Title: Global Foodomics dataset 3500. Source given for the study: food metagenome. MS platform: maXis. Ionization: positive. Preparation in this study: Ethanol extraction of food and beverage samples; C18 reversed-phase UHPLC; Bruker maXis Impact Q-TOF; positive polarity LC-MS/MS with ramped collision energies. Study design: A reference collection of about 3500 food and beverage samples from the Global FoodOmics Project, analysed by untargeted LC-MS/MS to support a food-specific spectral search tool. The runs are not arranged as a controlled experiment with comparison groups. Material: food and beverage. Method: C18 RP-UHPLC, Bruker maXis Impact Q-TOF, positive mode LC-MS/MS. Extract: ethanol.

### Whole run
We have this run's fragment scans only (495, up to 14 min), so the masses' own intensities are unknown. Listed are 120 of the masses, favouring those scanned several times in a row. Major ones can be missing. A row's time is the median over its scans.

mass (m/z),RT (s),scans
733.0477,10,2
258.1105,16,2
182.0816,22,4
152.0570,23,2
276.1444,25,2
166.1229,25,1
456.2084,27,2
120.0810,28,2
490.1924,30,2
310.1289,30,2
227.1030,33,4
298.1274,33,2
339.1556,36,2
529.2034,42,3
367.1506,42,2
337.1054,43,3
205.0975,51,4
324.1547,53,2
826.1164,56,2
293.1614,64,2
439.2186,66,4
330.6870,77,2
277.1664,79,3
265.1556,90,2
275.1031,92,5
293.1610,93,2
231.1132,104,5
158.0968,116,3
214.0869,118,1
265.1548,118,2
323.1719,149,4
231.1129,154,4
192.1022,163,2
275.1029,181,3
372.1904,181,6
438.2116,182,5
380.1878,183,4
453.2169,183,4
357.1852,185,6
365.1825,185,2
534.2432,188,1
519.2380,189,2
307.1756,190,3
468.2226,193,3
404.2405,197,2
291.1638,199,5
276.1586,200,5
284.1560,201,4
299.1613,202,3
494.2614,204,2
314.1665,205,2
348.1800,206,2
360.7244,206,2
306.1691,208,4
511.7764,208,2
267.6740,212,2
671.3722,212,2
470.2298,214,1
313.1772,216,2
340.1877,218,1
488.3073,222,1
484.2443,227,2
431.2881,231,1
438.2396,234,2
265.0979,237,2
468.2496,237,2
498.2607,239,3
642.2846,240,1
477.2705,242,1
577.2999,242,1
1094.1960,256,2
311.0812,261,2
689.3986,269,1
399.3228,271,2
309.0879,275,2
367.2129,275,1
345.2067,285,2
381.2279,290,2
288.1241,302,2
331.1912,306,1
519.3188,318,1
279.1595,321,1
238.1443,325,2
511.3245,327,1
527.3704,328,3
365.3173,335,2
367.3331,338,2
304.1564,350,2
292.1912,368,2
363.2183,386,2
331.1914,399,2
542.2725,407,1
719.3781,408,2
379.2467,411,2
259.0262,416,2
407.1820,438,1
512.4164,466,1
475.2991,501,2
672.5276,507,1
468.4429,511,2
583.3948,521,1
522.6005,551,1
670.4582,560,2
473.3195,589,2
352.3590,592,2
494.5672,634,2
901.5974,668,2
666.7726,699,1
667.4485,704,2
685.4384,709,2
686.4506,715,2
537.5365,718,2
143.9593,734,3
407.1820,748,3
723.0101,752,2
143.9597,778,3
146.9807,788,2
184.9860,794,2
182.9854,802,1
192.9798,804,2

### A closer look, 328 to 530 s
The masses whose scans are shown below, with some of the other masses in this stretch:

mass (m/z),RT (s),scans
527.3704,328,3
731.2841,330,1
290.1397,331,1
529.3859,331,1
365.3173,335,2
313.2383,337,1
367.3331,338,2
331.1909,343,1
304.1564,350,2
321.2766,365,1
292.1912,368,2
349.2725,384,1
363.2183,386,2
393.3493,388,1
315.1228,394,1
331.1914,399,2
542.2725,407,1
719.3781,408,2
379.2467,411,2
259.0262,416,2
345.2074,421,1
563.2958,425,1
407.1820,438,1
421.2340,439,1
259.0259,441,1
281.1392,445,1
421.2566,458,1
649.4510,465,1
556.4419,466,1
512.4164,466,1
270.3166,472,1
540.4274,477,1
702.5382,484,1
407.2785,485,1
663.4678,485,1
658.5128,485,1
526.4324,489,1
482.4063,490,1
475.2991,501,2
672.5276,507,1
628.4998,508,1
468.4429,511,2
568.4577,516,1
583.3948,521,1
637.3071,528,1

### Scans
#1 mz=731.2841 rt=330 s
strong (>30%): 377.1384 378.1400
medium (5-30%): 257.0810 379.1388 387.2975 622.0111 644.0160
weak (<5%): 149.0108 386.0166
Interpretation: Best ion formula, uncertain: C42H44NaO10+. Likely class: Coumarins and derivatives.
Peak assignments: m/z 257.0810 C15H13O4+

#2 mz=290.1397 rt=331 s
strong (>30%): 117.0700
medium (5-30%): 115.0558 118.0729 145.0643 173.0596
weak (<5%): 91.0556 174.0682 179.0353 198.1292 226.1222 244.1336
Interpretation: The ion is C16H20NO4+. Likely class: Carboxylic acids and derivatives.
Peak assignments: m/z 117.0700 C9H9+; m/z 145.0643 C10H9O+; m/z 173.0596 C11H9O2+

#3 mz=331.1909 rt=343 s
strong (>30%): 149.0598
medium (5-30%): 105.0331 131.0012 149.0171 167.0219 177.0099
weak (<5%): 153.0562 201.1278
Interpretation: The ion is C20H27O4+.
Structure candidates for C20H26O4 [M+H]+, most likely first: 0.09 COc1ccc(C=CC(=O)OCC=C(C)C)cc1OCC=C(C)C; 0.03 C=C(C)CCOC(=O)C=Cc1ccc(OC)c(OCC=C(C)C)c1; 0.88 not listed
Peak assignments: m/z 105.0331 C7H5O+; m/z 149.0598 C9H9O2+; m/z 201.1278 C14H17O+

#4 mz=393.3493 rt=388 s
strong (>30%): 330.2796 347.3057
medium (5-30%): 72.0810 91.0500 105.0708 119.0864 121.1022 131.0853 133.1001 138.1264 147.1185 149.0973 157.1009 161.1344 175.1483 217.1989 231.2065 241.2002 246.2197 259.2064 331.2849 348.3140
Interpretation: Best ion formula, uncertain: C24H45N2O2+.
Peak assignments: m/z 72.0810 C4H10N+; m/z 91.0500 C2H7N2O2+; m/z 105.0708 C8H9+; m/z 119.0864 C9H11+; m/z 121.1022 C9H13+; m/z 131.0853 C10H11+; m/z 149.0973 C10H13O+; m/z 157.1009 C12H13+; m/z 175.1483 C13H19+; m/z 231.2065 C12H27N2O2+; m/z 330.2796 C22H36NO+; m/z 347.3057 C22H39N2O+ loss of C2H6O

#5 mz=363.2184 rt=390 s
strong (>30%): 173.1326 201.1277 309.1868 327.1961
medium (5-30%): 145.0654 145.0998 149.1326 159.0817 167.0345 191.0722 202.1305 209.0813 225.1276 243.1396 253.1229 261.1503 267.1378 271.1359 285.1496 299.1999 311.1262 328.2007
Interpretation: Ion C21H31O5+, likely [M+H]+ of C21H30O5; structure open.
Structure candidates for C21H30O5 [M+H]+, most likely first: 0.10 C=C(C)C1CC2(O)C(CC3C(=O)C(C(=O)CC(C)C)=C(O)C32O)C1(C)C; 0.90 not listed
Peak assignments: m/z 145.0654 C10H9O+; m/z 149.1326 C11H17+; m/z 159.0817 C11H11O+; m/z 167.0345 C8H7O4+; m/z 173.1326 C13H17+; m/z 201.1277 C14H17O+; m/z 209.0813 C11H13O4+; m/z 243.1396 C16H19O2+; m/z 261.1503 C16H21O3+; m/z 267.1378 C18H19O2+; m/z 285.1496 C18H21O3+; m/z 299.1999 C20H27O2+ loss of CH2O2 + H2O; m/z 309.1868 C21H25O2+ loss of 3 H2O; m/z 327.1961 C21H27O3+ loss of 2 H2O

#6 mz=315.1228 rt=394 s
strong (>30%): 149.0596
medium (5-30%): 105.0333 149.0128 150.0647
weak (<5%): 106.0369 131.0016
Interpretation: Diethylene glycol dibenzoate, O=C(OCCOCCOC(=O)c1ccccc1)c1ccccc1 or a close isomer (C18H18O5, [M+H]+).
Structure candidates for C18H18O5 [M+H]+, most likely first: 0.41 Diethylene glycol dibenzoate, O=C(OCCOCCOC(=O)c1ccccc1)c1ccccc1; 0.59 not listed
Peak assignments: m/z 105.0333 C7H5O+; m/z 149.0596 C9H9O2+

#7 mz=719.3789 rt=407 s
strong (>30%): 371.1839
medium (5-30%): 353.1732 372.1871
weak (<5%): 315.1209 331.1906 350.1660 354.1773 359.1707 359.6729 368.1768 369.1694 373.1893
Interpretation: Best ion formula, uncertain: C40H56NaO10+. Likely class: Prenol lipids.
Peak assignments: m/z 353.1732 C20H26NaO4+; m/z 359.1707 C17H27O8+; m/z 371.1839 C20H28NaO5+

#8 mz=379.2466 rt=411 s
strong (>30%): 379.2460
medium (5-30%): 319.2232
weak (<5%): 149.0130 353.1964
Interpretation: The ion is C20H36NaO5+. A better scan would help confirm this.

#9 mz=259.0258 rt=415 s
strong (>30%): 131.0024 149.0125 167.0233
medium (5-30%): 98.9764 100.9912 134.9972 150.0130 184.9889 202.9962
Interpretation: Likely metal adduct ion.

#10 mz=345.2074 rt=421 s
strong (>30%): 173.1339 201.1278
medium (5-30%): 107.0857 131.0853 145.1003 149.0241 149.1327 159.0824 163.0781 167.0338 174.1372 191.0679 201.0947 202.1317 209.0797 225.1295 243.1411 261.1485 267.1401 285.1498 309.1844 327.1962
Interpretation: Ion C21H29O4+, likely [M+H]+ of C21H28O4; structure open.
Peak assignments: m/z 107.0857 C8H11+; m/z 131.0853 C10H11+; m/z 149.0241 C8H5O3+; m/z 149.1327 C11H17+; m/z 167.0338 C8H7O4+; m/z 173.1339 C13H17+; m/z 201.1278 C14H17O+; m/z 261.1485 C16H21O3+ loss of C5H8O; m/z 285.1498 C18H21O3+ loss of C3H8O; m/z 309.1844 C21H25O2+ loss of 2 H2O; m/z 327.1962 C21H27O3+ loss of H2O

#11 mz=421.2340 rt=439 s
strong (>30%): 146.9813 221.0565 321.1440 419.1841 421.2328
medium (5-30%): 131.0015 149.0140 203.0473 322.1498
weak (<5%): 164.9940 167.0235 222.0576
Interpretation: Ion C18H39NaO7P+, likely [M+Na]+ of C18H39O7P; structure open. Likely class: Organic phosphoric acids and derivatives. A better scan would help confirm this.
Structure candidates for C18H39O7P [M+Na]+, most likely first: 0.16 Tri(butoxyethyl)phosphate, CCCCOCCOP(=O)(OCCOCCCC)OCCOCCCC; 0.84 not listed
Peak assignments: m/z 146.9813 C2H5NaO4P+; m/z 221.0565 C6H15NaO5P+; m/z 321.1440 C12H27NaO6P+; m/z 421.2328 C18H39NaO7P+ (precursor)

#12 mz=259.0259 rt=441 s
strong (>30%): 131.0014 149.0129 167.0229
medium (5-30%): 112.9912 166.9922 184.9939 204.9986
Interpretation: Likely metal adduct ion.

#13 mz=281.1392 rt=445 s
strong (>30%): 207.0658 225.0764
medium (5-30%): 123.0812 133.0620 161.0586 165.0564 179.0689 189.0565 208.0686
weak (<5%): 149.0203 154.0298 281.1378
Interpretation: Tentative formulas, best first: C15H21O5+, score 0.55. Top candidate: [M+H]+ of C15H20O5. Under C15H21O5+: assigned product ions: 225.0764 C11H13O5+, 207.0658 C11H11O4+, 123.0812 C8H11O+. Precursor loses C4H8 to 225.0764.

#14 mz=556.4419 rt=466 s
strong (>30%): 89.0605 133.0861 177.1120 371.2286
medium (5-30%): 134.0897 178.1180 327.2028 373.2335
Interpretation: Likely Octaethylene glycol monododecyl ether, CCCCCCCCCCCCOCCOCCOCCOCCOCCOCCOCCOCCO or a close isomer (C28H58O9, [M+NH4]+). Likely class: Organooxygen compounds.
Peak assignments: m/z 89.0605 C4H9O2+; m/z 133.0861 C6H13O3+; m/z 177.1120 C8H17O4+; m/z 327.2028 C14H31O8+; m/z 371.2286 C16H35O9+

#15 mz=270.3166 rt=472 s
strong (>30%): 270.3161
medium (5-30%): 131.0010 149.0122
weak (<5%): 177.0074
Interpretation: Best ion formula, uncertain: C18H40N+.

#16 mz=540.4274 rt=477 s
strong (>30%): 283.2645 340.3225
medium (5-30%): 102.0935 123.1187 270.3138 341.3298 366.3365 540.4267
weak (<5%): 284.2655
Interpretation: Ion C31H58NO6+, likely [M+H]+ of C31H57NO6; structure open. Likely class: Fatty Acyls.
Structure candidates for C31H57NO6 [M+H]+, most likely first: 0.23 CCCCCCCCCCCCCCCC(=O)OCCN1C(C)(C)CC(OC(=O)CCC(=O)O)CC1(C)C (in silico); 0.77 not listed
Peak assignments: m/z 283.2645 C18H35O2+; m/z 340.3225 C21H42NO2+; m/z 366.3365 C23H44NO2+; m/z 540.4267 C31H58NO6+ (precursor)

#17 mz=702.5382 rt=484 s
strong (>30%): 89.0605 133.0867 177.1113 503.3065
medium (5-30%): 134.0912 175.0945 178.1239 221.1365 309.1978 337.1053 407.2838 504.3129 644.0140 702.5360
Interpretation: Best ion formula, uncertain: C35H76NO12+. A better scan would help confirm this.
Structure candidates for C35H72O12 [M+NH4]+, most likely first: 0.10 CCCCCCCCCCCCCOCCOCCOCCOCCOCCOCCOCCOCCOCCOCCOCCO; 0.04 CC(C)CCCCCCCCCCOCCOCCOCCOCCOCCOCCOCCOCCOCCOCCOCCO; 0.86 not listed
Peak assignments: m/z 89.0605 C4H9O2+; m/z 133.0867 C6H13O3+; m/z 178.1239 C11H16NO+; m/z 503.3065 C22H47O12+; m/z 702.5360 C35H76NO12+ (precursor)

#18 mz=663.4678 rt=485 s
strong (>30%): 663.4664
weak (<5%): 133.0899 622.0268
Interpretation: Best ion formula, uncertain: C33H68NaO11+. Another ion of the same compound would help confirm this.

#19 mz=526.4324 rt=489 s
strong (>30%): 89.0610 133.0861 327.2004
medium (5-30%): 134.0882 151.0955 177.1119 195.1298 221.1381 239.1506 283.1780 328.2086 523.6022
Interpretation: Best ion formula, uncertain: C27H60NO8+. The call may need more than this one scan.

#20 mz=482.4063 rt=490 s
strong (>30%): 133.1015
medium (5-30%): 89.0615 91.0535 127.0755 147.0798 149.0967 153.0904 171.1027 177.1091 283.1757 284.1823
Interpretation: Best ion formula, uncertain: C25H56NO7+.
Structure candidates for C25H52O7 [M+NH4]+, most likely first: 0.25 CCCCCCCCCCCCCOCCOCCOCCOCCOCCOCCO; 0.05 CCCCCCCCCCCC(C)OCCOCCOCCOCCOCCOCCO (in silico); 0.70 not listed
Peak assignments: m/z 91.0535 C7H7+; m/z 127.0755 C7H11O2+; m/z 133.1015 C10H13+; m/z 147.0798 C10H11O+; m/z 149.0967 C10H13O+; m/z 153.0904 C9H13O2+; m/z 171.1027 C9H15O3+; m/z 283.1757 C12H27O7+

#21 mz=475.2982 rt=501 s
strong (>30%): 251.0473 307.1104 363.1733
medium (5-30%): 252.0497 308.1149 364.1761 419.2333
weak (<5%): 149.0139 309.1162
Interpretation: Ion C28H44O4P+, likely [M+H]+ of C28H43O4P; structure open. Likely class: Organic phosphoric acids and derivatives.
Peak assignments: m/z 251.0473 C12H12O4P+; m/z 307.1104 C16H20O4P+; m/z 363.1733 C20H28O4P+

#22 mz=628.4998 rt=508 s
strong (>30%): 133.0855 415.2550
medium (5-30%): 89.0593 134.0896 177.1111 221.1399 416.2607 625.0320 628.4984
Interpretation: Ion C32H70NO10+, likely [M+NH4]+ of C32H66O10; structure open. Likely class: Organooxygen compounds.
Structure candidates for C32H66O10 [M+NH4]+, most likely first: 0.29 CCCCCCCCCCCCCCOCCOCCOCCOCCOCCOCCOCCOCCOCCO; 0.04 CCCCCCCCCCCCC(C)OCCOCCOCCOCCOCCOCCOCCOCCOCCO (in silico); 0.67 not listed
Peak assignments: m/z 89.0593 C4H9O2+; m/z 133.0855 C6H13O3+; m/z 415.2550 C18H39O10+; m/z 628.4984 C32H70NO10+ (precursor)

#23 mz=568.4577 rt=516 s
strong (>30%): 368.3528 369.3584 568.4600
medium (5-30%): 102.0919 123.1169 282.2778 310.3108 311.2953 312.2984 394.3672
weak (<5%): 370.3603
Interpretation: Ion C33H62NO6+, likely [M+H]+ of C33H61NO6; structure open.
Structure candidates for C33H61NO6 [M+H]+, most likely first: 0.21 CCCCCCCCCCCCCCCCCC(=O)OCCN1C(C)(C)CC(OC(=O)CCC(=O)O)CC1(C)C (in silico); 0.79 not listed
Peak assignments: m/z 102.0919 C5H12NO+; m/z 123.1169 C9H15+; m/z 310.3108 C20H40NO+; m/z 311.2953 C20H39O2+; m/z 368.3528 C23H46NO2+; m/z 394.3672 C25H48NO2+; m/z 568.4600 C33H62NO6+ (precursor)

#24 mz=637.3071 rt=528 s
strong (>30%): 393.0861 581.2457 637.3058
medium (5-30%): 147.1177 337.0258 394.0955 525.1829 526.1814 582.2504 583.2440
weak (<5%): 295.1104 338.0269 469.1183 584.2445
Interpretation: Best ion formula, uncertain: C33H51O8P2+.
Structure candidates for C33H50O8P2 [M+H]+, most likely first: 0.47 CC(C)(C)c1ccc(OP2(=O)OCC3(CO2)COP(=O)(Oc2ccc(C(C)(C)C)cc2C(C)(C)C)OC3)c(C(C)(C)C)c1; 0.53 not listed
Peak assignments: m/z 147.1177 C11H15+; m/z 393.0861 C15H23O8P2+; m/z 525.1829 C25H35O8P2+; m/z 581.2457 C29H43O8P2+ loss of C4H8; m/z 637.3058 C33H51O8P2+ (precursor)

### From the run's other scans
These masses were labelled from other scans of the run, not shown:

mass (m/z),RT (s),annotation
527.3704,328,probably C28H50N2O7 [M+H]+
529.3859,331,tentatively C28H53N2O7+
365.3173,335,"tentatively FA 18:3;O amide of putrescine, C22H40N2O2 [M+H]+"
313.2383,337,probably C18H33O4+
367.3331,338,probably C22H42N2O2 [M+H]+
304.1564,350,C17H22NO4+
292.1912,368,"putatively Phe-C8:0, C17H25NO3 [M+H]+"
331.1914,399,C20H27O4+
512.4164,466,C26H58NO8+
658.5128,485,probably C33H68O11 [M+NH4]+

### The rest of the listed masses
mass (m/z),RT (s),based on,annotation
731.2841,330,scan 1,tentatively C42H44NaO10+
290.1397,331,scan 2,C16H20NO4+
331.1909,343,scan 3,C20H27O4+
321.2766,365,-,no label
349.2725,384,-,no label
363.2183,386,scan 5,probably C21H30O5 [M+H]+
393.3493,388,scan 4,tentatively C24H45N2O2+
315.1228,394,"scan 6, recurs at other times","Diethylene glycol dibenzoate or an isomer, C18H18O5 [M+H]+, usually a lab contaminant (perhaps background, or a peak's tail)"
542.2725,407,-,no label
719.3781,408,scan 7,tentatively C40H56NaO10+
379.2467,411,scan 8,probably C20H36NaO5+
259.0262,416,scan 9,probably a metal adduct ion
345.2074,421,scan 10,probably C21H28O4 [M+H]+
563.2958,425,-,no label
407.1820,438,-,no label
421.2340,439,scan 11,probably C18H39O7P [M+Na]+
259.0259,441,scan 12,probably a metal adduct ion
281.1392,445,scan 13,no label
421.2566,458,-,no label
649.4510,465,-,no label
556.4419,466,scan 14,"likely Octaethylene glycol monododecyl ether or an isomer, C28H58O9 [M+NH4]+, usually a lab contaminant"
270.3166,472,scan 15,tentatively C18H40N+
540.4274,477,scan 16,probably C31H57NO6 [M+H]+
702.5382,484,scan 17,tentatively C35H76NO12+
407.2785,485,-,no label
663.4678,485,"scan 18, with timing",probably [M+Na]+ of the molecule that gives 658.5128 (C33H68O11)
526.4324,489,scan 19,tentatively C27H60NO8+
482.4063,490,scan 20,tentatively C25H56NO7+
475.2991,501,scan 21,probably C28H43O4P [M+H]+
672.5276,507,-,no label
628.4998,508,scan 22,probably C32H66O10 [M+NH4]+
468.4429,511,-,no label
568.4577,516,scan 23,probably C33H61NO6 [M+H]+
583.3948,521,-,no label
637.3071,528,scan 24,tentatively C33H51O8P2+

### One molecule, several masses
- At 485 s, 2 masses probably come from one molecule, C33H68O11: 658.5128 [M+NH4]+ and 663.4678 [M+Na]+.